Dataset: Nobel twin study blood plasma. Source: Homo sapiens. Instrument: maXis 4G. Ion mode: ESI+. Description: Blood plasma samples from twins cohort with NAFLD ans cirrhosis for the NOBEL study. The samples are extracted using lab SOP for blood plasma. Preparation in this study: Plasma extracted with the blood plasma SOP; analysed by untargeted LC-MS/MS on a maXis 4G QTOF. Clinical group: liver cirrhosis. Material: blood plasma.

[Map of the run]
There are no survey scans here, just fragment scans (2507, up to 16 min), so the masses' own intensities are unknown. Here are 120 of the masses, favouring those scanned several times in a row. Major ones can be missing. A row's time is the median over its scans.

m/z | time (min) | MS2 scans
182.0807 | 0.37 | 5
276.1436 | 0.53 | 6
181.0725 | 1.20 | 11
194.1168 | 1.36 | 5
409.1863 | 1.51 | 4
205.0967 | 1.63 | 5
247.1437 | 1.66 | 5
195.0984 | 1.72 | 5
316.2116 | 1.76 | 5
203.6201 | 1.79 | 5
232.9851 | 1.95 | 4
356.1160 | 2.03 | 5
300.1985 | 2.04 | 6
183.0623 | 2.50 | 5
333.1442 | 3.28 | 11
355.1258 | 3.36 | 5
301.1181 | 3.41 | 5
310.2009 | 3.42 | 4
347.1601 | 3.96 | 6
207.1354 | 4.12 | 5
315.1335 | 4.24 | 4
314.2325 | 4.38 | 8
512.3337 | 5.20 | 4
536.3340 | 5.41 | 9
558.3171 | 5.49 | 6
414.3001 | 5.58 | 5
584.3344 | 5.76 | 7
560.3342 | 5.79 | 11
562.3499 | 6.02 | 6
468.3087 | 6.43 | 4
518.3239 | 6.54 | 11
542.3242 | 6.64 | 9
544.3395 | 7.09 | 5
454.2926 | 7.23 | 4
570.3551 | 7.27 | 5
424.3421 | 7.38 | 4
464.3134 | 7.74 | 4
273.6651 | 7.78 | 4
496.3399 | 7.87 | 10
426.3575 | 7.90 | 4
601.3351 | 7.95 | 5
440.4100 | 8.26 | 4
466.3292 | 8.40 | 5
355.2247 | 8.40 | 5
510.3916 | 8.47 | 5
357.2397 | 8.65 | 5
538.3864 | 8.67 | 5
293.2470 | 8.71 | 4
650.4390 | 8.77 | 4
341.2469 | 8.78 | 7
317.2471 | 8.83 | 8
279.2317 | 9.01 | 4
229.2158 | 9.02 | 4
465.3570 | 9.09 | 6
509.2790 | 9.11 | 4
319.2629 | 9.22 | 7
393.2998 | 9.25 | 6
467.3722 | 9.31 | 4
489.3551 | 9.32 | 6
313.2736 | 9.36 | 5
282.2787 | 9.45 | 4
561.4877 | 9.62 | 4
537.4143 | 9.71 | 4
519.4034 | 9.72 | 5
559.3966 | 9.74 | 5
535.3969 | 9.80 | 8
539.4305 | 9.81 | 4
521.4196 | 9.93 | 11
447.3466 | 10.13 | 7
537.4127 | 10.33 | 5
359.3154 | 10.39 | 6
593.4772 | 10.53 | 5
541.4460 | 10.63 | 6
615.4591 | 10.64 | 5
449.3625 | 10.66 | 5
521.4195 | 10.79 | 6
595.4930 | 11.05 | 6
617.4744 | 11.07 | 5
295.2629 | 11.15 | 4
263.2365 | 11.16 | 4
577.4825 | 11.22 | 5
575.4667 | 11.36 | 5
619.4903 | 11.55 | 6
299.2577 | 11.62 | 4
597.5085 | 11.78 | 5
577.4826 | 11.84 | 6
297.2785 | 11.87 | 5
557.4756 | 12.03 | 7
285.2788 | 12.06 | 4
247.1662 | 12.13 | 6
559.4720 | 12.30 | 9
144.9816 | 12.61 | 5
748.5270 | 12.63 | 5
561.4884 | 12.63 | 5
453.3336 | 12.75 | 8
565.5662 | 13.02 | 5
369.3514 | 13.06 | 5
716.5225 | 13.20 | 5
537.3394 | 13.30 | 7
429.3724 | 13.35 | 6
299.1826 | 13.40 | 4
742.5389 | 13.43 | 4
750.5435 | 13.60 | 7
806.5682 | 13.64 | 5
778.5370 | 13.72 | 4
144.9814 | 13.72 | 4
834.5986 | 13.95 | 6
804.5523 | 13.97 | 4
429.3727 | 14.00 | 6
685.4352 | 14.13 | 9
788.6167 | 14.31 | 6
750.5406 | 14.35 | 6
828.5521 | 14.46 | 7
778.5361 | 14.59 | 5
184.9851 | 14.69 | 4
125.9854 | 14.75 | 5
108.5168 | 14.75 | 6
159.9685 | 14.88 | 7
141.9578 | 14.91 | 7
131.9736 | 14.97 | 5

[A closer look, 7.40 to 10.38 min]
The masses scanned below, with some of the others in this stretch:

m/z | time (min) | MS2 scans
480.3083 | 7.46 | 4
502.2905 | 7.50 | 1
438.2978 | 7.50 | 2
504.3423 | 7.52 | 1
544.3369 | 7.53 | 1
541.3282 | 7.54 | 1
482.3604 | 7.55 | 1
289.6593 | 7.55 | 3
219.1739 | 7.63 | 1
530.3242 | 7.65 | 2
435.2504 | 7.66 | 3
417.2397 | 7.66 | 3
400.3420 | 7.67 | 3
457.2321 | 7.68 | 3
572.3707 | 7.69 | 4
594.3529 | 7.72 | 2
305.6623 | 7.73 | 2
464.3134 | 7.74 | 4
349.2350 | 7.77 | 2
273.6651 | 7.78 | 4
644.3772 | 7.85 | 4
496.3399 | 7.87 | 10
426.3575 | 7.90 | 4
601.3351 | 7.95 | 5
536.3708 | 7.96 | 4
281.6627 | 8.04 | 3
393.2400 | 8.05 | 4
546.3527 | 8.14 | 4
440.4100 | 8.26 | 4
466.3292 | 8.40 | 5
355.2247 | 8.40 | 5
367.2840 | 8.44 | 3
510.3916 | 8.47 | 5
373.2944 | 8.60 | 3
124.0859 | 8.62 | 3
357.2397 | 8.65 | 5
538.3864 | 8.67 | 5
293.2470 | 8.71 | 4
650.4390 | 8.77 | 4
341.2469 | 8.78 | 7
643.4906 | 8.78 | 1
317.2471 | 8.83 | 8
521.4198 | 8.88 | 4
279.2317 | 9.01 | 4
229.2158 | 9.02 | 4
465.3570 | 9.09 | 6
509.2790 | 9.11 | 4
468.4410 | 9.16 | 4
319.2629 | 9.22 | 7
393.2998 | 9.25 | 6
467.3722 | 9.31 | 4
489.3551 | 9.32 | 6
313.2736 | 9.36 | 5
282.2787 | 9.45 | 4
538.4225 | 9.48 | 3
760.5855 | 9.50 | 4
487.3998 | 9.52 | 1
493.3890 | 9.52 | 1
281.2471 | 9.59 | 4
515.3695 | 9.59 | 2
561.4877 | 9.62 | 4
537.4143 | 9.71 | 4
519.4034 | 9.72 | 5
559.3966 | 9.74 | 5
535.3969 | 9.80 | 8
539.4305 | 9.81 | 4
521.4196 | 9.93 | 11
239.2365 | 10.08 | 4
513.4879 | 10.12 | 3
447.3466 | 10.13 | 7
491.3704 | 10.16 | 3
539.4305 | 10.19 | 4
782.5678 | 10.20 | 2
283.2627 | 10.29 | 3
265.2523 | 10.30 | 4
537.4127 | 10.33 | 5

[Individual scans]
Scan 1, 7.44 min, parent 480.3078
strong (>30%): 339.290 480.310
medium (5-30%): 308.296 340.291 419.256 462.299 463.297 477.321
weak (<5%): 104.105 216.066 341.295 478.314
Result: Fragments are those of a lysophosphatidylethanolamine. Mass fits LPE 18:1, C23H46NO7P, as [M+H]+.
Peaks:
  480.310 C23H47NO7P+ precursor
  419.256 C21H40O6P+ loss of C2H7NO

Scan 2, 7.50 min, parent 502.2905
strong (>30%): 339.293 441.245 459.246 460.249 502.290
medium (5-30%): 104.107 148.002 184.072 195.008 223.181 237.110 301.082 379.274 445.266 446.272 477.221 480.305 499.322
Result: Appears at about the same time as scan 1, and together they fit one molecule, C23H46NO7P, as [M+H]+ there and [M+Na]+ here. A weak lead: LPE 18:1, C23H46NO7P, [M+Na]+. (p = 0.58).
Peaks:
  502.290 C23H46NNaO7P+ precursor
  459.246 C21H41NaO7P+ loss of C2H5N
  445.266 C21H43NaO6P+ loss of C2H3NO
  237.110 C13H17O4+
  104.107 C5H14NO+

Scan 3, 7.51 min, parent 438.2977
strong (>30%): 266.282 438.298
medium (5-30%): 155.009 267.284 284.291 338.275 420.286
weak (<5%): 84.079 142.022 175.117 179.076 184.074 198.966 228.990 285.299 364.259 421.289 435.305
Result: Ion formula C21H45NO6P+; adduct and structure open.

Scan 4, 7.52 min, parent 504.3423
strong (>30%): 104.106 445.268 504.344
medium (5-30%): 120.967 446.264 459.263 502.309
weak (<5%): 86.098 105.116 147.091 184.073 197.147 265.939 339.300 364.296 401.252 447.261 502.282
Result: Candidate ion formulas, none certain: C28H46N3O5+, score 0.13. Precursor loses C3H9N to 445.268. Small ions: 104.106 C5H14NO+. Often a marker: 104.106 (choline); isomers are possible.

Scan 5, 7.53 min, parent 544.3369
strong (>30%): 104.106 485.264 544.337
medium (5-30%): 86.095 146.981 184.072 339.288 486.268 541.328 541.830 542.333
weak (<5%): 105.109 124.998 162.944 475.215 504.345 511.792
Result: Ion formula C26H52NNaO7P+; adduct and structure open.

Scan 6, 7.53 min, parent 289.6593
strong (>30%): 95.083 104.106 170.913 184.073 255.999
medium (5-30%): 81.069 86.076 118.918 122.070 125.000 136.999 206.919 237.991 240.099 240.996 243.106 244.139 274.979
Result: Small ions: 81.069 C6H9+.

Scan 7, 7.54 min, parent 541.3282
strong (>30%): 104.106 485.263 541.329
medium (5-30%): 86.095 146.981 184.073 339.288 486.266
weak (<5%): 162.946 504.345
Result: Precursor loses C4H8 to 485.263. Small ions: 104.106 C5H14NO+. Often a marker: 104.106 (choline); isomers are possible.

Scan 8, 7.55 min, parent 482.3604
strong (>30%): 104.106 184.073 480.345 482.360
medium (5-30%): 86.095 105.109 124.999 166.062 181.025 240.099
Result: Probably LPC O-16:0, C24H52NO6P, as [M+H]+. (p = 0.74).
Peaks:
  482.360 C24H53NO6P+ precursor
  240.099 C8H19NO5P+
  184.073 C5H15NO4P+
  181.025 C5H10O5P+
  166.062 C5H13NO3P+
  124.999 C2H6O4P+
  104.106 C5H14NO+
  86.095 C5H12N+

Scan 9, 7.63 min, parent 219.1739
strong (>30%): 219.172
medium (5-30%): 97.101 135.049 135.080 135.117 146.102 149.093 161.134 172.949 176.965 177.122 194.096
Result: Best ion formula, uncertain: C15H23O+.

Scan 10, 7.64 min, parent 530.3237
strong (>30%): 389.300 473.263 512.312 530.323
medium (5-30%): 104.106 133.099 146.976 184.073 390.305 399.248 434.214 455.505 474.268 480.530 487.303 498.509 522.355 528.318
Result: Best ion formula, uncertain: C27H49NO7P+.

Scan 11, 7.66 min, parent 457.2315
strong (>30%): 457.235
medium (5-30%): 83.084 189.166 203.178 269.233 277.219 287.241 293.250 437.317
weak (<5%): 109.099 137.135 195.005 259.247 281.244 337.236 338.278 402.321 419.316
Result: Unassigned.

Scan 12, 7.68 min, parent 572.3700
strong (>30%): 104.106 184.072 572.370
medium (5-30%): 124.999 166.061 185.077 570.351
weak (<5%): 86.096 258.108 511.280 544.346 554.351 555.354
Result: lysophosphatidylcholine; LPC 22:4; C30H54NO7P; [M+H]+.
Peaks:
  572.370 C30H55NO7P+ precursor
  258.108 C8H21NO6P+
  184.072 C5H15NO4P+
  124.999 C2H6O4P+
  104.106 C5H14NO+

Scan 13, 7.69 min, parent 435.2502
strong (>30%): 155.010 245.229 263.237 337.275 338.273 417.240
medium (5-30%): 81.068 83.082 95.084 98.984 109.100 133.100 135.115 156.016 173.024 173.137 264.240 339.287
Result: Ion formula C21H40O7P+; adduct and structure open. A better scan would help confirm this.

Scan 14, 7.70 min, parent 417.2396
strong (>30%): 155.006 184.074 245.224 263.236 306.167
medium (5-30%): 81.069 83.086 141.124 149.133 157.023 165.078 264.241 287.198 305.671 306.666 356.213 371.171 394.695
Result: Small ions: 83.086 C6H11+, 81.069 C6H9+.

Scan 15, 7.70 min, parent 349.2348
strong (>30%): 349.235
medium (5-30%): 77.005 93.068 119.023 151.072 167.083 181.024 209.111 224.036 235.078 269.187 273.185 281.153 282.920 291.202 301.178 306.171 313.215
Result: Best ion formula, uncertain: C19H34NaO4+. This ion alone may not settle the call.

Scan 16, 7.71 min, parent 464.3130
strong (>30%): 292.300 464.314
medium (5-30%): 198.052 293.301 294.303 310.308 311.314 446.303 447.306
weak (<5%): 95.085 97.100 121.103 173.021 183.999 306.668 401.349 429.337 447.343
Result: A weak lead: LPE O-18:2, C23H46NO6P, [M+H]+. (p = 0.58).
Peaks:
  464.314 C23H47NO6P+ precursor
  310.308 C20H40NO+ loss of C3H7O5P
  292.300 C20H38N+ loss of C3H9O6P
  198.052 C5H13NO5P+
  183.999 C3H7NO6P+
  173.021 C3H10O6P+
  95.085 C7H11+

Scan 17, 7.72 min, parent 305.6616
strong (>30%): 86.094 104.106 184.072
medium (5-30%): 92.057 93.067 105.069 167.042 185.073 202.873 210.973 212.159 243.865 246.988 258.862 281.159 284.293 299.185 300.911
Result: Small ions: 105.069 C8H9+, 104.106 C5H14NO+. Often a marker: 104.106 (choline); isomers are possible.

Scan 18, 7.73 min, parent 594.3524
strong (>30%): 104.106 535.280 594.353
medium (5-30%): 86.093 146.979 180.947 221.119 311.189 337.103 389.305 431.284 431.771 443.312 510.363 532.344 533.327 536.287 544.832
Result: Elutes with scan 12, and the two masses fit one molecule, C30H54NO7P, as [M+H]+ there and [M+Na]+ here. A weak lead: LPC 22:4, C30H54NO7P, [M+Na]+.

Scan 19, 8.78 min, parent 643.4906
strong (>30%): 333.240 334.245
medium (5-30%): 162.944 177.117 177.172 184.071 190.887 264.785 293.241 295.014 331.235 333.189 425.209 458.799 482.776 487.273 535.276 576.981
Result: Best ion formula, uncertain: C38H68NaO6+. (p = 0.59)

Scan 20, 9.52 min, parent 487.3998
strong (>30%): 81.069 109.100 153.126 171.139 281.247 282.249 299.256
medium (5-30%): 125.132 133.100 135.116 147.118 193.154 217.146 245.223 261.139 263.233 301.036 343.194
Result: Best ion formula, uncertain: C28H55O6+. A better scan would help confirm this.

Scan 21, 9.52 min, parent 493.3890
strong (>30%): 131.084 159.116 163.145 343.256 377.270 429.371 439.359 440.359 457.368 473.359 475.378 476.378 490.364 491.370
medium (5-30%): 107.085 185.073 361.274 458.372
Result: Best ion formula, uncertain: C30H53O5+.

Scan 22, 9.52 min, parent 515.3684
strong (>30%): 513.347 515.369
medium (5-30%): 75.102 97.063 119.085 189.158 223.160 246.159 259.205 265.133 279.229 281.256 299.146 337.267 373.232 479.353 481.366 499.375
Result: Best ion formula, uncertain: C30H52NaO5+. This ion alone may not settle the call.

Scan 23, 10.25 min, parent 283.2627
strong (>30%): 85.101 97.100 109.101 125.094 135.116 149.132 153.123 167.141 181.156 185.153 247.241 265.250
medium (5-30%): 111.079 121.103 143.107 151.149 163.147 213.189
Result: Likely formula C18H34O2 ([M+H]+, ion C18H35O2+). (p = 0.81). Likely class: Fatty Acyls.
Peaks:
  265.250 C18H33O+ loss of H2O
  247.241 C18H31+ loss of 2 H2O
  185.153 C11H21O2+ loss of C7H14
  149.132 C11H17+
  143.107 C8H15O2+ loss of C10H20
  135.116 C10H15+
  111.079 C7H11O+ loss of C11H24O
  109.101 C8H13+ loss of C10H22O2
  97.100 C7H13+ loss of C11H22O2
  85.101 C6H13+ loss of C12H22O2

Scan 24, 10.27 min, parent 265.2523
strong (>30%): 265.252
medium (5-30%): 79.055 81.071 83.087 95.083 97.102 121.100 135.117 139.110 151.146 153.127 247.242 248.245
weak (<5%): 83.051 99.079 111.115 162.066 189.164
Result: Appears at about the same time as scan 23, and together they fit one molecule, C18H34O2, as [M+H]+ there and [M+H-H2O]+ here. The ion is then C18H33O+.

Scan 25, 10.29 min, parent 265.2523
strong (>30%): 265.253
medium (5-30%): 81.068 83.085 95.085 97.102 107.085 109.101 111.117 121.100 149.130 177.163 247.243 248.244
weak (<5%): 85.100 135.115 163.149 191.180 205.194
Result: Comes out with scan 23, and the two masses fit one molecule, C18H34O2, as [M+H]+ there and [M+H-H2O]+ here. From this scan alone: Small ions: 121.100 C9H13+, 111.117 C8H15+, 109.101 C8H13+, 107.085 C8H11+, 95.085 C7H11+, 83.085 C6H11+.

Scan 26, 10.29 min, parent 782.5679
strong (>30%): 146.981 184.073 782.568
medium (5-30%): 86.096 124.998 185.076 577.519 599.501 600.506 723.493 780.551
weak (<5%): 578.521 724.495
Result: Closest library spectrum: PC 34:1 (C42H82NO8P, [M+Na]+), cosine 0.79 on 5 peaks; too weak to name it. Small ions: 86.096 C5H12N+.

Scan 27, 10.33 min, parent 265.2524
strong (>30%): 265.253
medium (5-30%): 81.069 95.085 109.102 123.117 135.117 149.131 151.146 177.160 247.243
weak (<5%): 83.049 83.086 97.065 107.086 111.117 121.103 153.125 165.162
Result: Comes out with scan 23, and the two masses fit one molecule, C18H34O2, as [M+H]+ there and [M+H-H2O]+ here. That would make the ion C18H33O+.
Peaks:
  265.253 C18H33O+ precursor
  149.131 C11H17+ loss of C7H16O
  135.117 C10H15+ loss of C8H18O
  123.117 C9H15+ loss of C9H18O
  111.117 C8H15+ loss of C10H18O
  95.085 C7H11+ loss of C11H22O
  83.086 C6H11+ loss of C12H22O
  83.049 C5H7O+ loss of C13H26
  81.069 C6H9+ loss of C12H24O

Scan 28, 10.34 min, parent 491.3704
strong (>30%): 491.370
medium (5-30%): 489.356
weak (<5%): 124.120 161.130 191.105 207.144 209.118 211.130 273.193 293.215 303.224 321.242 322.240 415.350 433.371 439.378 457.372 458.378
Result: Best ion formula, uncertain: C30H51O5+. A better scan would help confirm this.

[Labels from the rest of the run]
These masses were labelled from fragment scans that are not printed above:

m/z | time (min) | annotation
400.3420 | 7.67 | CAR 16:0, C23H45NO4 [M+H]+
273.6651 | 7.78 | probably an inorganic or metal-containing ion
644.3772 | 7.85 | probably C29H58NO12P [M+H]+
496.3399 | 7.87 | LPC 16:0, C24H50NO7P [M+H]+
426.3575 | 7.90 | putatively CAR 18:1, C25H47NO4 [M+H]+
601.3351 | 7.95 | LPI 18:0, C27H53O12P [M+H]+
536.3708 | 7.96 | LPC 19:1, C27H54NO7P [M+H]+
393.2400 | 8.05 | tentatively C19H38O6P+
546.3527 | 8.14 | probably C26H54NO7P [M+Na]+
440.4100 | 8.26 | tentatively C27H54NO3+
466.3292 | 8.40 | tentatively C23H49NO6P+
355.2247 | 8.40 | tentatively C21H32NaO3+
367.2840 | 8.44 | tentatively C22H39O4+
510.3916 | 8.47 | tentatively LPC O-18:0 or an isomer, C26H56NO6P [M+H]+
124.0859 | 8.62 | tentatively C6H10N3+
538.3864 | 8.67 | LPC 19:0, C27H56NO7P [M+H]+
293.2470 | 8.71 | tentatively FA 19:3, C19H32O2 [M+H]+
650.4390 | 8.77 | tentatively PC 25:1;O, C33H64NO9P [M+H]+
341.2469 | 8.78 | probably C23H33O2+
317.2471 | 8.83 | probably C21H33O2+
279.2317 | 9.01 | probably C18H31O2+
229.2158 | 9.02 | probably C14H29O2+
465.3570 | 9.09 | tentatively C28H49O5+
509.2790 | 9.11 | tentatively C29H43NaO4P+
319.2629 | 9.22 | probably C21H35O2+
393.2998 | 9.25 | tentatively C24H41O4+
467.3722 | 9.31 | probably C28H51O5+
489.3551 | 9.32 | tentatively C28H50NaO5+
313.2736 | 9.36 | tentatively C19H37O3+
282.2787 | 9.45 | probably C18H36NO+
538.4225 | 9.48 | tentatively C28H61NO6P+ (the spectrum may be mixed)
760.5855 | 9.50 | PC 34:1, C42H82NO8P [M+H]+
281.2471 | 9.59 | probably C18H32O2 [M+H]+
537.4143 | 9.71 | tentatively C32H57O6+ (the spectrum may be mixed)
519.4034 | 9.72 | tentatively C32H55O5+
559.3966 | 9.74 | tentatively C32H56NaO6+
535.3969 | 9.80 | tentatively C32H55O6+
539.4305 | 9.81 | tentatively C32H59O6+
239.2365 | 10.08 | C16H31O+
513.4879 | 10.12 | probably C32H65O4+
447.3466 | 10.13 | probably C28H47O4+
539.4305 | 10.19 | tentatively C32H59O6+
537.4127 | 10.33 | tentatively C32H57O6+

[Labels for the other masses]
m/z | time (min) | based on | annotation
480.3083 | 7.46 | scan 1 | LPE 18:1, C23H46NO7P [M+H]+
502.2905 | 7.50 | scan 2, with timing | probably [M+Na]+ of the molecule that gives 480.3083 (LPE 18:1)
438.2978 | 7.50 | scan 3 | probably C21H45NO6P+
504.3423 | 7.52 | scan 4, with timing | probably [M+Na]+ of the molecule that gives 482.3604 (likely LPC O-16:0)
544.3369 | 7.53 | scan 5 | probably C26H52NNaO7P+
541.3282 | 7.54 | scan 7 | unassigned
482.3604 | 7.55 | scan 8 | likely LPC O-16:0, C24H52NO6P [M+H]+
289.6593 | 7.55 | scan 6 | unassigned
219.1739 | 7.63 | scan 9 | tentatively C15H23O+
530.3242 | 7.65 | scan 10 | tentatively C27H49NO7P+
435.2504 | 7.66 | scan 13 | probably C21H40O7P+
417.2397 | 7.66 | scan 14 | unassigned
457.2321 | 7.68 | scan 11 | unassigned
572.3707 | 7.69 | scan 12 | LPC 22:4, C30H54NO7P [M+H]+
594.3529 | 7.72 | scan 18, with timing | probably [M+Na]+ of the molecule that gives 572.3707 (LPC 22:4)
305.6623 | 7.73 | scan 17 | unassigned
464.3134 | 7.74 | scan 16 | tentatively LPE O-18:2, C23H46NO6P [M+H]+
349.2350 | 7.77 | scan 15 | tentatively C19H34NaO4+
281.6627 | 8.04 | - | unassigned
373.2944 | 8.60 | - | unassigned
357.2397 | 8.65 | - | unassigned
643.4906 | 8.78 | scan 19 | tentatively C38H68NaO6+
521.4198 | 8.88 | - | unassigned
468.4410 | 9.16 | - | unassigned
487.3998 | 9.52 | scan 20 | tentatively C28H55O6+
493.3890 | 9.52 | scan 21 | tentatively C30H53O5+
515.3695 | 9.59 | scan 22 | tentatively C30H52NaO5+
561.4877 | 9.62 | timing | probably [2M+H]+ of the molecule that gives 281.2471 (C18H32O2)
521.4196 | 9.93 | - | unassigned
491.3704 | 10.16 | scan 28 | tentatively C30H51O5+
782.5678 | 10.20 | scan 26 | unassigned
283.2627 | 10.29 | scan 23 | probably C18H34O2 [M+H]+
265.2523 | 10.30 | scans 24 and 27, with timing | probably [M+H-H2O]+ of the molecule that gives 283.2627 (C18H34O2)

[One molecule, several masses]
- At 7.46 min, 2 masses probably come from one molecule, LPE 18:1 (C23H46NO7P): 480.3083 [M+H]+ and 502.2905 [M+Na]+.
- At 7.55 min, 2 masses probably come from one molecule, likely LPC O-16:0 (C24H52NO6P): 482.3604 [M+H]+ and 504.3423 [M+Na]+.
- At 7.69 min, 2 masses probably come from one molecule, LPC 22:4 (C30H54NO7P): 572.3707 [M+H]+ and 594.3529 [M+Na]+.
- At 9.59 min, 2 masses probably come from one molecule, C18H32O2: 281.2471 [M+H]+ and 561.4877 [2M+H]+.
- At 10.29 min, 2 masses probably come from one molecule, C18H34O2: 283.2627 [M+H]+ and 265.2523 [M+H-H2O]+.